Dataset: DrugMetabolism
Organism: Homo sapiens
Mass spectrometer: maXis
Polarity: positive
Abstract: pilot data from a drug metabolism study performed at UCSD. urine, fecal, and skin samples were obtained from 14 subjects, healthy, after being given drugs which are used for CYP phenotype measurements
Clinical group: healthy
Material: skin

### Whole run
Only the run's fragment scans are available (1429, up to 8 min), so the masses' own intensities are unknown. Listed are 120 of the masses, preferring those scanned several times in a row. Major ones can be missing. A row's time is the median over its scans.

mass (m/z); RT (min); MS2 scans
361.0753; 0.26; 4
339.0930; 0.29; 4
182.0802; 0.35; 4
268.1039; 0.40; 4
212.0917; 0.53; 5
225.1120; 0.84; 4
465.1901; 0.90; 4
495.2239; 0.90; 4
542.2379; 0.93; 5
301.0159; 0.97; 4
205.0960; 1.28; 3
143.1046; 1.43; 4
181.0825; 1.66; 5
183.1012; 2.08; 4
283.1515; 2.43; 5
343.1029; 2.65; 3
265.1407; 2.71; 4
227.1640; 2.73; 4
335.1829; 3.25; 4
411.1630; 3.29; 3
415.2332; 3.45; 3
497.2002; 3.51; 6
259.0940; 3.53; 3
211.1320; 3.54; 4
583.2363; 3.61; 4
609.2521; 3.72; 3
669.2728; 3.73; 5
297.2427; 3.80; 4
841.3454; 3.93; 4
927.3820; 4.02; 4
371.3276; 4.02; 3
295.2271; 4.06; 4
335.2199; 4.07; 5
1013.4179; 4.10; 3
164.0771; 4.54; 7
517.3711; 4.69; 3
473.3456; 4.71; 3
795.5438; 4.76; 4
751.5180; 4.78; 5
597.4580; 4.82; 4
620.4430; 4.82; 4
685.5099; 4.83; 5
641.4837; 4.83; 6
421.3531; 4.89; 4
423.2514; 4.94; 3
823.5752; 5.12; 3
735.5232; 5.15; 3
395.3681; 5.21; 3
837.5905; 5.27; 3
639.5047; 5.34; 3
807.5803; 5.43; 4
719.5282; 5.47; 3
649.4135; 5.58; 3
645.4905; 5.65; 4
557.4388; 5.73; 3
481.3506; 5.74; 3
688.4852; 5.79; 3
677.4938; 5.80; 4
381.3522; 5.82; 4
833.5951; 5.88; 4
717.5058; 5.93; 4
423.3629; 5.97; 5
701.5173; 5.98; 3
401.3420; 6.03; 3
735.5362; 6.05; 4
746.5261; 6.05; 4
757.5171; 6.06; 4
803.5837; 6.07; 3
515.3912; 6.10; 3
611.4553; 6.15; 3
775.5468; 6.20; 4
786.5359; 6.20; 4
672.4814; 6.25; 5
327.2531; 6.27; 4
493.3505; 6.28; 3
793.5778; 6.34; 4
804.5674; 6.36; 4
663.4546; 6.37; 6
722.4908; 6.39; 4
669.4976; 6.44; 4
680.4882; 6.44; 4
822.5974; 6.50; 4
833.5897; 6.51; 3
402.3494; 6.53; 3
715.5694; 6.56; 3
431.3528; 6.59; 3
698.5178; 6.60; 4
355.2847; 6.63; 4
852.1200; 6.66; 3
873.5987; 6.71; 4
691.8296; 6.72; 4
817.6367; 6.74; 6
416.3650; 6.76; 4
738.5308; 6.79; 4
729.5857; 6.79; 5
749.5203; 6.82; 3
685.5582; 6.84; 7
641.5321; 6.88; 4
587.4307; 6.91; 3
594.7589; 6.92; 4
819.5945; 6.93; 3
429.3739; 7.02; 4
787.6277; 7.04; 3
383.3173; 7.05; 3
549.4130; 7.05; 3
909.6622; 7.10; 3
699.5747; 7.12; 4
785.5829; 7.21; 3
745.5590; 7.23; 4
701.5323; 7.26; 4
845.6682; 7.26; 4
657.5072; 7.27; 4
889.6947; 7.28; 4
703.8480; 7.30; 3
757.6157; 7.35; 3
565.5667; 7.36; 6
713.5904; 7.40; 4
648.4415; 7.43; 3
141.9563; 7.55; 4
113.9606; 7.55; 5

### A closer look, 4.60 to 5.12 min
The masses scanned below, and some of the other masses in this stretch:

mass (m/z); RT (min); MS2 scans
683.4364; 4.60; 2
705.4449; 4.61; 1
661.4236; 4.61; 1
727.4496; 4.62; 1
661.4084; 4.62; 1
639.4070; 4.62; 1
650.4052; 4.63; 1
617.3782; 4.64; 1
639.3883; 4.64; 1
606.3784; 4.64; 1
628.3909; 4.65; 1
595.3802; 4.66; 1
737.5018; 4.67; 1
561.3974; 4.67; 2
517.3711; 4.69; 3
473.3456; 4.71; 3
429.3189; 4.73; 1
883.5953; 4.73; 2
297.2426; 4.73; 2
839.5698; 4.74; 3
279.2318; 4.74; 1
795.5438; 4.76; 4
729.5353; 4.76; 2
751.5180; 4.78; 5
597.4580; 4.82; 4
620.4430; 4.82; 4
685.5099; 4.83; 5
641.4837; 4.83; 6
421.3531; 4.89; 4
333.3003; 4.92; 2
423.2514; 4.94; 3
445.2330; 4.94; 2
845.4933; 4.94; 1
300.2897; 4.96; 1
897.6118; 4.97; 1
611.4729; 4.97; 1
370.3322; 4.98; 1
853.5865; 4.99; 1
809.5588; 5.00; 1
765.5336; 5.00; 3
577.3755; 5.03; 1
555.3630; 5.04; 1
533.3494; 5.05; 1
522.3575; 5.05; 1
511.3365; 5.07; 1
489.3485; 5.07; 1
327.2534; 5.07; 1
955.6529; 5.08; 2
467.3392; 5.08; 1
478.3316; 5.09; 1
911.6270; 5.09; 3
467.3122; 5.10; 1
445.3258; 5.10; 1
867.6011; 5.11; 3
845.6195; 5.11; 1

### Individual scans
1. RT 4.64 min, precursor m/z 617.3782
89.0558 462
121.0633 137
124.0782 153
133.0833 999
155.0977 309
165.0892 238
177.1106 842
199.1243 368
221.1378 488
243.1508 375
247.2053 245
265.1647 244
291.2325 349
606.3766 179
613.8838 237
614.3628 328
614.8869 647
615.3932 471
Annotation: Tentative composition C28H57O14+. This scan alone may not settle the call.

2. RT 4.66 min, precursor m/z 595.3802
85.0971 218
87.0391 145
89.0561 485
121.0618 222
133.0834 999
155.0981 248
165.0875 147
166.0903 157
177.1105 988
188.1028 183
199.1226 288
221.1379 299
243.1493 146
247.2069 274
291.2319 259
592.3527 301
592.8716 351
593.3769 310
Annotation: Fragments: 291.2319 C19H31O2+, 247.2069 C17H27O+, 121.0618 C6H10NaO+. C31H56NaO9+; most likely C31H56O9 as [M+Na]+. No structure assigned.

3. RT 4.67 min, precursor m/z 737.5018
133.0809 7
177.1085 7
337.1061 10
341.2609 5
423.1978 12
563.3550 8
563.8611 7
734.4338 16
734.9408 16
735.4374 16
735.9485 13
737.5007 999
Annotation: Tentative composition C36H74NaO13+. This scan alone may not settle the call.

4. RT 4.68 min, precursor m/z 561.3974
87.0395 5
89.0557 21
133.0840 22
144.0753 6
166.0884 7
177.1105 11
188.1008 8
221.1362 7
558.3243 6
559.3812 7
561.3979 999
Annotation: Tentative composition C28H58NaO9+. This scan alone may not settle the call.

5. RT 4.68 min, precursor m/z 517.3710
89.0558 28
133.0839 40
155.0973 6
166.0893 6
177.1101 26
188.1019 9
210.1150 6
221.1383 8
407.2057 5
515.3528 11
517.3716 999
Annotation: [M+Na]+ of C26H54O8; a weak lead is Dodecylheptaglycol, CCCCCCCCCCCCOCCOCCOCCOCCOCCOCCOCCO or something close to it. This scan alone may not settle the call. Estimated probability 0.63.

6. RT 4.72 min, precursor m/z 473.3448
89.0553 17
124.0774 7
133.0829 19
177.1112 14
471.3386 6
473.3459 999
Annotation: Tentative composition C26H49O7+. This scan alone may not settle the call.

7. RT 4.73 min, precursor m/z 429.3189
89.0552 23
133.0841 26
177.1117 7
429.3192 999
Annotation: Likely Laureth-5, CCCCCCCCCCCCOCCOCCOCCOCCOCCO or a close isomer (C22H46O6, [M+Na]+). Estimated probability 0.72.
Candidates for C22H46O6 [M+Na]+, with the chance of each:
  0.48 Laureth-5, CCCCCCCCCCCCOCCOCCOCCOCCOCCO
  0.10 CCCCCCCCOCCOCCOCCOCCOCCOCCCC
  0.03 2-[2-[2-(2-tridecoxyethoxy)ethoxy]ethoxy]propane-1,3-diol, CCCCCCCCCCCCCOCCOCCOCCOC(CO)CO
  0.39 none of these

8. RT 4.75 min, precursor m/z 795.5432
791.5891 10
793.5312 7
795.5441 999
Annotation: Tentative composition C39H80NaO14+. Another ion of the same compound would help confirm this.

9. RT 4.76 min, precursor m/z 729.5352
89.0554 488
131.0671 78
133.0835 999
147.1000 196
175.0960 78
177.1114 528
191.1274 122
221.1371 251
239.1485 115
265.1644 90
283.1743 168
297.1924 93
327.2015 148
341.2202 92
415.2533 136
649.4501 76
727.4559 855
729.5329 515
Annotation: Assigned ions: 221.1371 C10H21O5+, 177.1114 C8H17O4+. C37H77O13+; most likely C37H76O13 as [M+H]+. No structure assigned.

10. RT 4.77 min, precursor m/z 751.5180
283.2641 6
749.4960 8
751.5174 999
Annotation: Elutes with scan 9, and the two masses fit one molecule, C37H76O13, as [M+H]+ there and [M+Na]+ here. So this ion is probably C37H76NaO13+.

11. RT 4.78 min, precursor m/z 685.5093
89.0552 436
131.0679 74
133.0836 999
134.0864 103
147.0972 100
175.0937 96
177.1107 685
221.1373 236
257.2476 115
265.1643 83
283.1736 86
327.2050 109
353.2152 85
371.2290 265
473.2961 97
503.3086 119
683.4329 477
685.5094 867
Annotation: Peaks explained: 371.2290 C16H35O9+, 177.1107 C8H17O4+. C35H73O12+; most likely C35H72O12 as [M+H]+. No structure assigned. Estimated probability 0.74.

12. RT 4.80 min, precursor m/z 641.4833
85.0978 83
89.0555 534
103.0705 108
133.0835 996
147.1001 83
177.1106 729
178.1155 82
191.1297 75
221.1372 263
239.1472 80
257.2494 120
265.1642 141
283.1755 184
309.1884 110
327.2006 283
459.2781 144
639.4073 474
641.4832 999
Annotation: Assigned ions: 327.2006 C14H31O8+, 177.1106 C8H17O4+. C33H69O11+; most likely C33H68O11 as [M+H]+. No structure assigned.

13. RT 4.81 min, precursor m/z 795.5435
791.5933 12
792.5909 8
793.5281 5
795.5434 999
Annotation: Tentative composition C39H80NaO14+. Another ion of the same compound would help confirm this.

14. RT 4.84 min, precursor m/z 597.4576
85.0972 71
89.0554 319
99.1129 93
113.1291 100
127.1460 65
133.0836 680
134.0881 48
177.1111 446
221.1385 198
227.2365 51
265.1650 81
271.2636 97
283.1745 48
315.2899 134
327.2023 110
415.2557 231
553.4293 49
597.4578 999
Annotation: Fragment formulas: 415.2557 C18H39O10+, 315.2899 C19H39O3+, 221.1385 C10H21O5+, 177.1111 C8H17O4+. C31H65O10+; most likely C31H64O10 as [M+H]+. No structure assigned. Estimated probability 0.85. Likely class: Organooxygen compounds.
Candidates for C31H64O10 [M+H]+, with the chance of each:
  0.35 CCCCCCCCCCCCCOCCOCCOCCOCCOCCOCCOCCOCCOCCO
  0.04 CCCCCCCCCCC(C)COCCOCCOCCOCCOCCOCCOCCOCCOCCO
  0.04 CC(C)CCCCCCCCCCOCCOCCOCCOCCOCCOCCOCCOCCOCCO
  0.03 CCCCCCCC(CCCCC)OCCOCCOCCOCCOCCOCCOCCOCCOCCO
  0.54 none of these

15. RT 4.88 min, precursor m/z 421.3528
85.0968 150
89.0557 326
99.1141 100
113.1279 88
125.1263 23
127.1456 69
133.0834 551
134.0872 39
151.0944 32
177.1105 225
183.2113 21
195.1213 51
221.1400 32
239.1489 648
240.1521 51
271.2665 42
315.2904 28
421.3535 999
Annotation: The ion is C23H49O6+. This scan alone may not settle the call.

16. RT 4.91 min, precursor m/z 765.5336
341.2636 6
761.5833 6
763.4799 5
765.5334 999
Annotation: Tentative composition C42H79NaO8P+. Another ion of the same compound would help confirm this.

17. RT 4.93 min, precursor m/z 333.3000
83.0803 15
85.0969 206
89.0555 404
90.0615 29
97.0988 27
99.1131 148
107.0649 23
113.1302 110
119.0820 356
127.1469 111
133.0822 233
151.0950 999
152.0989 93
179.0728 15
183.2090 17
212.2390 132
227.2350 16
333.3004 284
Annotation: Fragments: 151.0950 C6H15O4+, 127.1469 C9H19+. [M+H]+ of C19H40O4; a weak lead is 2-[2-(2-tridecoxyethoxy)ethoxy]ethanol, CCCCCCCCCCCCCOCCOCCOCCO or something close to it.

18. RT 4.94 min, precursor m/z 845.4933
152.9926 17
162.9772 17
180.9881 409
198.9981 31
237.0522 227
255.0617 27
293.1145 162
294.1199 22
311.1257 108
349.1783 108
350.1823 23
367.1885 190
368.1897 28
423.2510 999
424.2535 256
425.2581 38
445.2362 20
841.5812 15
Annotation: Tentative composition C40H79O14P2+. Estimated probability 0.66.

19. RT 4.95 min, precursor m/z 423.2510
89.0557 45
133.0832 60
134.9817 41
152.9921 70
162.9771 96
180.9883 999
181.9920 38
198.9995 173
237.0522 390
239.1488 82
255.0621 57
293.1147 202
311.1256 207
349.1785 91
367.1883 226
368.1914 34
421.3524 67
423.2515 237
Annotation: Precursor loses C4H8 to 367.1883. Fragments: 237.0522 C8H14O6P+, 180.9883 C4H6O6P+. Likely dibutyl 2-dibutoxyphosphorylbutanedioate, CCCCOC(=O)CC(C(=O)OCCCC)P(=O)(OCCCC)OCCCC (C20H39O7P, [M+H]+). Estimated probability 0.76.
Candidates for C20H39O7P [M+H]+, with the chance of each:
  0.76 dibutyl 2-dibutoxyphosphorylbutanedioate, CCCCOC(=O)CC(C(=O)OCCCC)P(=O)(OCCCC)OCCCC
  0.24 none of these

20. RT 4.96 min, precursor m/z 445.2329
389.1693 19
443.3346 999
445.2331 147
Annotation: Elutes with scan 19, and the two masses fit one molecule, C20H39O7P, as [M+H]+ there and [M+Na]+ here. That would make the ion C20H39NaO7P+.

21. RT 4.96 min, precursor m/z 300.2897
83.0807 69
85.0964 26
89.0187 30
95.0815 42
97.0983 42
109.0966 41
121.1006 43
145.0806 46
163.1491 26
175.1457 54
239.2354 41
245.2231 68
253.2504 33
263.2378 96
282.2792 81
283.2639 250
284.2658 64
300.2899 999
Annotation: Precursor loses NH3 to 283.2639, H2O to 282.2792. [M+H]+ of C18H37NO2; a weak lead is Palmitoylethanolamide, CCCCCCCCCCCCCCCC(=O)NCCO or something close to it.

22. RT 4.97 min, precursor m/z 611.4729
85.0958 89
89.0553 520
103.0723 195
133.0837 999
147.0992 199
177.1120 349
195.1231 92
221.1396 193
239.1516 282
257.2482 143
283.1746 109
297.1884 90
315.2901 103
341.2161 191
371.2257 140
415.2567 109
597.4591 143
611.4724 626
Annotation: Peaks explained: 221.1396 C10H21O5+, 177.1120 C8H17O4+, 147.0992 C7H15O3+. Tentative composition C32H67O10+. Estimated probability 0.66. Likely class: Organooxygen compounds.
Candidates for C32H66O10 [M+H]+, with the chance of each:
  0.38 CCCCCCCCCCCCCCOCCOCCOCCOCCOCCOCCOCCOCCOCCO
  0.07 CC(C)(C)OCCCCCCCCCCCCOCCOCCOCCOCCOCCOCCOCCOCCO
  0.04 CCCCCCCCCCCCOCCCCOCCOCCOCCOCCOCCOCCOCCOCCO
  0.51 none of these

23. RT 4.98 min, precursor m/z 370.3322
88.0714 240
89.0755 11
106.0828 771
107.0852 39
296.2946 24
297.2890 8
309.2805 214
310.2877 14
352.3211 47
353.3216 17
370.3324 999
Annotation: The ion is C22H44NO3+. This scan alone may not settle the call.

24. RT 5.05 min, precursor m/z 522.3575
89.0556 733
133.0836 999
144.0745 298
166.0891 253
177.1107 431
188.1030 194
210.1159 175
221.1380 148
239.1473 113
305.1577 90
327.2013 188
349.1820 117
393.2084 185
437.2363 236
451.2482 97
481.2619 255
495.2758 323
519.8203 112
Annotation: By mass alone: 144.0745 C5H10N3O2+. No formula scored well. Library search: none.

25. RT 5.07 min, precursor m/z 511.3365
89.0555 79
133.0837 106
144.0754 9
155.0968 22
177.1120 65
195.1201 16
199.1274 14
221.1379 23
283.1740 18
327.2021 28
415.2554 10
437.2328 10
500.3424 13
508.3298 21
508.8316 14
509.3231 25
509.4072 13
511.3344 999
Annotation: Tentative composition C30H48NaO5+. Another ion of the same compound would help confirm this.

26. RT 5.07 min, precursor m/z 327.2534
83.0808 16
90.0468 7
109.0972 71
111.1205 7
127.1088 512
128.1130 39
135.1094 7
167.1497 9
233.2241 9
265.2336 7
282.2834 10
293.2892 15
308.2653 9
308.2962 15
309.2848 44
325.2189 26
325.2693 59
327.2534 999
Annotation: Tentative composition C19H35O4+. This scan alone may not settle the call.

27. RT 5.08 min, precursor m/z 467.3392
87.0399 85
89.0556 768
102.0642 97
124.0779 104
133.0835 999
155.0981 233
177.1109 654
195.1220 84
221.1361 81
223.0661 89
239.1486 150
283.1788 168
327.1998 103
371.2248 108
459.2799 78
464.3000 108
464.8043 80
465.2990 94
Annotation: By mass alone: 102.0642 C3H8N3O+. No formula scored well. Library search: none.

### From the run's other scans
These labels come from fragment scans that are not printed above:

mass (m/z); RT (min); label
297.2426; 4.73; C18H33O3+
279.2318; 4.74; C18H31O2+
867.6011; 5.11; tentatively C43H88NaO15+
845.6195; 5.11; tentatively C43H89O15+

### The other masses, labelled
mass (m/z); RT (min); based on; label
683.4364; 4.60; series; likely an ethoxylated polymer, in a series 44.026 Da apart in neutral mass
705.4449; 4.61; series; likely an ethoxylated polymer, in a series 44.026 Da apart in neutral mass
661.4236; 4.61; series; likely an ethoxylated polymer, in a series 44.026 Da apart in neutral mass
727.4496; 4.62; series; likely an ethoxylated polymer, in a series 44.026 Da apart in neutral mass
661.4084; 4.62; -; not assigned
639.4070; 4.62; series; likely an ethoxylated polymer, in a series 44.026 Da apart in neutral mass
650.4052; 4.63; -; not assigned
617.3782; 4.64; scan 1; tentatively C28H57O14+
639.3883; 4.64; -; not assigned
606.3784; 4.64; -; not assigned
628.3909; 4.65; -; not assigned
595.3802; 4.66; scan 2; probably C31H56O9 [M+Na]+, in a PEG-type series, so probably a contaminant
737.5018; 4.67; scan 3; tentatively C36H74NaO13+
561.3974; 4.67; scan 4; tentatively C28H58NaO9+
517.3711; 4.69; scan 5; tentatively Dodecylheptaglycol or an isomer, C26H54O8 [M+Na]+, usually a lab contaminant
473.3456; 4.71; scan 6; tentatively C26H49O7+
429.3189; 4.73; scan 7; likely Laureth-5 or an isomer, C22H46O6 [M+Na]+, usually a lab contaminant
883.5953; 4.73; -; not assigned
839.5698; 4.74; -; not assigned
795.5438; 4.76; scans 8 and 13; tentatively C39H80NaO14+
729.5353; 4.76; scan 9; probably C37H76O13 [M+H]+
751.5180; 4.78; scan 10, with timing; probably [M+Na]+ of the molecule that gives 729.5353 (C37H76O13)
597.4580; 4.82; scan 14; probably C31H64O10 [M+H]+
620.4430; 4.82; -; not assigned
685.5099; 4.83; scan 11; probably C35H72O12 [M+H]+
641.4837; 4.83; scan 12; probably C33H68O11 [M+H]+
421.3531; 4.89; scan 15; probably C23H49O6+
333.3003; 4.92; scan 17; tentatively 2-[2-(2-tridecoxyethoxy)ethoxy]ethanol or an isomer, C19H40O4 [M+H]+, usually a lab contaminant
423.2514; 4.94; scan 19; likely dibutyl 2-dibutoxyphosphorylbutanedioate, C20H39O7P [M+H]+, usually a lab contaminant
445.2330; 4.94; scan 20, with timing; probably [M+Na]+ of the molecule that gives 423.2514 (likely dibutyl 2-dibutoxyphosphorylbutanedioate), usually a lab contaminant
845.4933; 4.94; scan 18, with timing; probably [2M+H]+ of the molecule that gives 423.2514 (likely dibutyl 2-dibutoxyphosphorylbutanedioate), usually a lab contaminant
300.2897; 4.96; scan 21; tentatively Palmitoylethanolamide or an isomer, C18H37NO2 [M+H]+
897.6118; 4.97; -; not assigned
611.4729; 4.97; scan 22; tentatively C32H67O10+
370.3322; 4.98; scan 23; probably C22H44NO3+
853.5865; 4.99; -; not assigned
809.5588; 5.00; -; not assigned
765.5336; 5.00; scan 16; tentatively C42H79NaO8P+
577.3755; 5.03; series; likely an ethoxylated polymer, in a series 44.026 Da apart in neutral mass
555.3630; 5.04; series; likely an ethoxylated polymer, in a series 44.026 Da apart in neutral mass
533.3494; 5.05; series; likely an ethoxylated polymer, in a series 44.026 Da apart in neutral mass
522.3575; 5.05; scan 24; not assigned
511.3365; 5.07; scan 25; tentatively C30H48NaO5+, in a PEG-type series, so probably a contaminant
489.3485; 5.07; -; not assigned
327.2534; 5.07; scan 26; tentatively C19H35O4+
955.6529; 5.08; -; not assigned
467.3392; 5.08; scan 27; not assigned
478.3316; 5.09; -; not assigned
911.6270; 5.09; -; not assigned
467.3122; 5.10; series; likely an ethoxylated polymer, in a series 44.026 Da apart in neutral mass
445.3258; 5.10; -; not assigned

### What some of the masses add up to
- At 4.76 min, 2 masses probably come from one molecule, C37H76O13: 729.5353 [M+H]+ and 751.5180 [M+Na]+.
- At 4.94 min, 3 masses probably come from one molecule, likely dibutyl 2-dibutoxyphosphorylbutanedioate (C20H39O7P), usually a lab contaminant: 423.2514 [M+H]+, 445.2330 [M+Na]+ and 845.4933 [2M+H]+.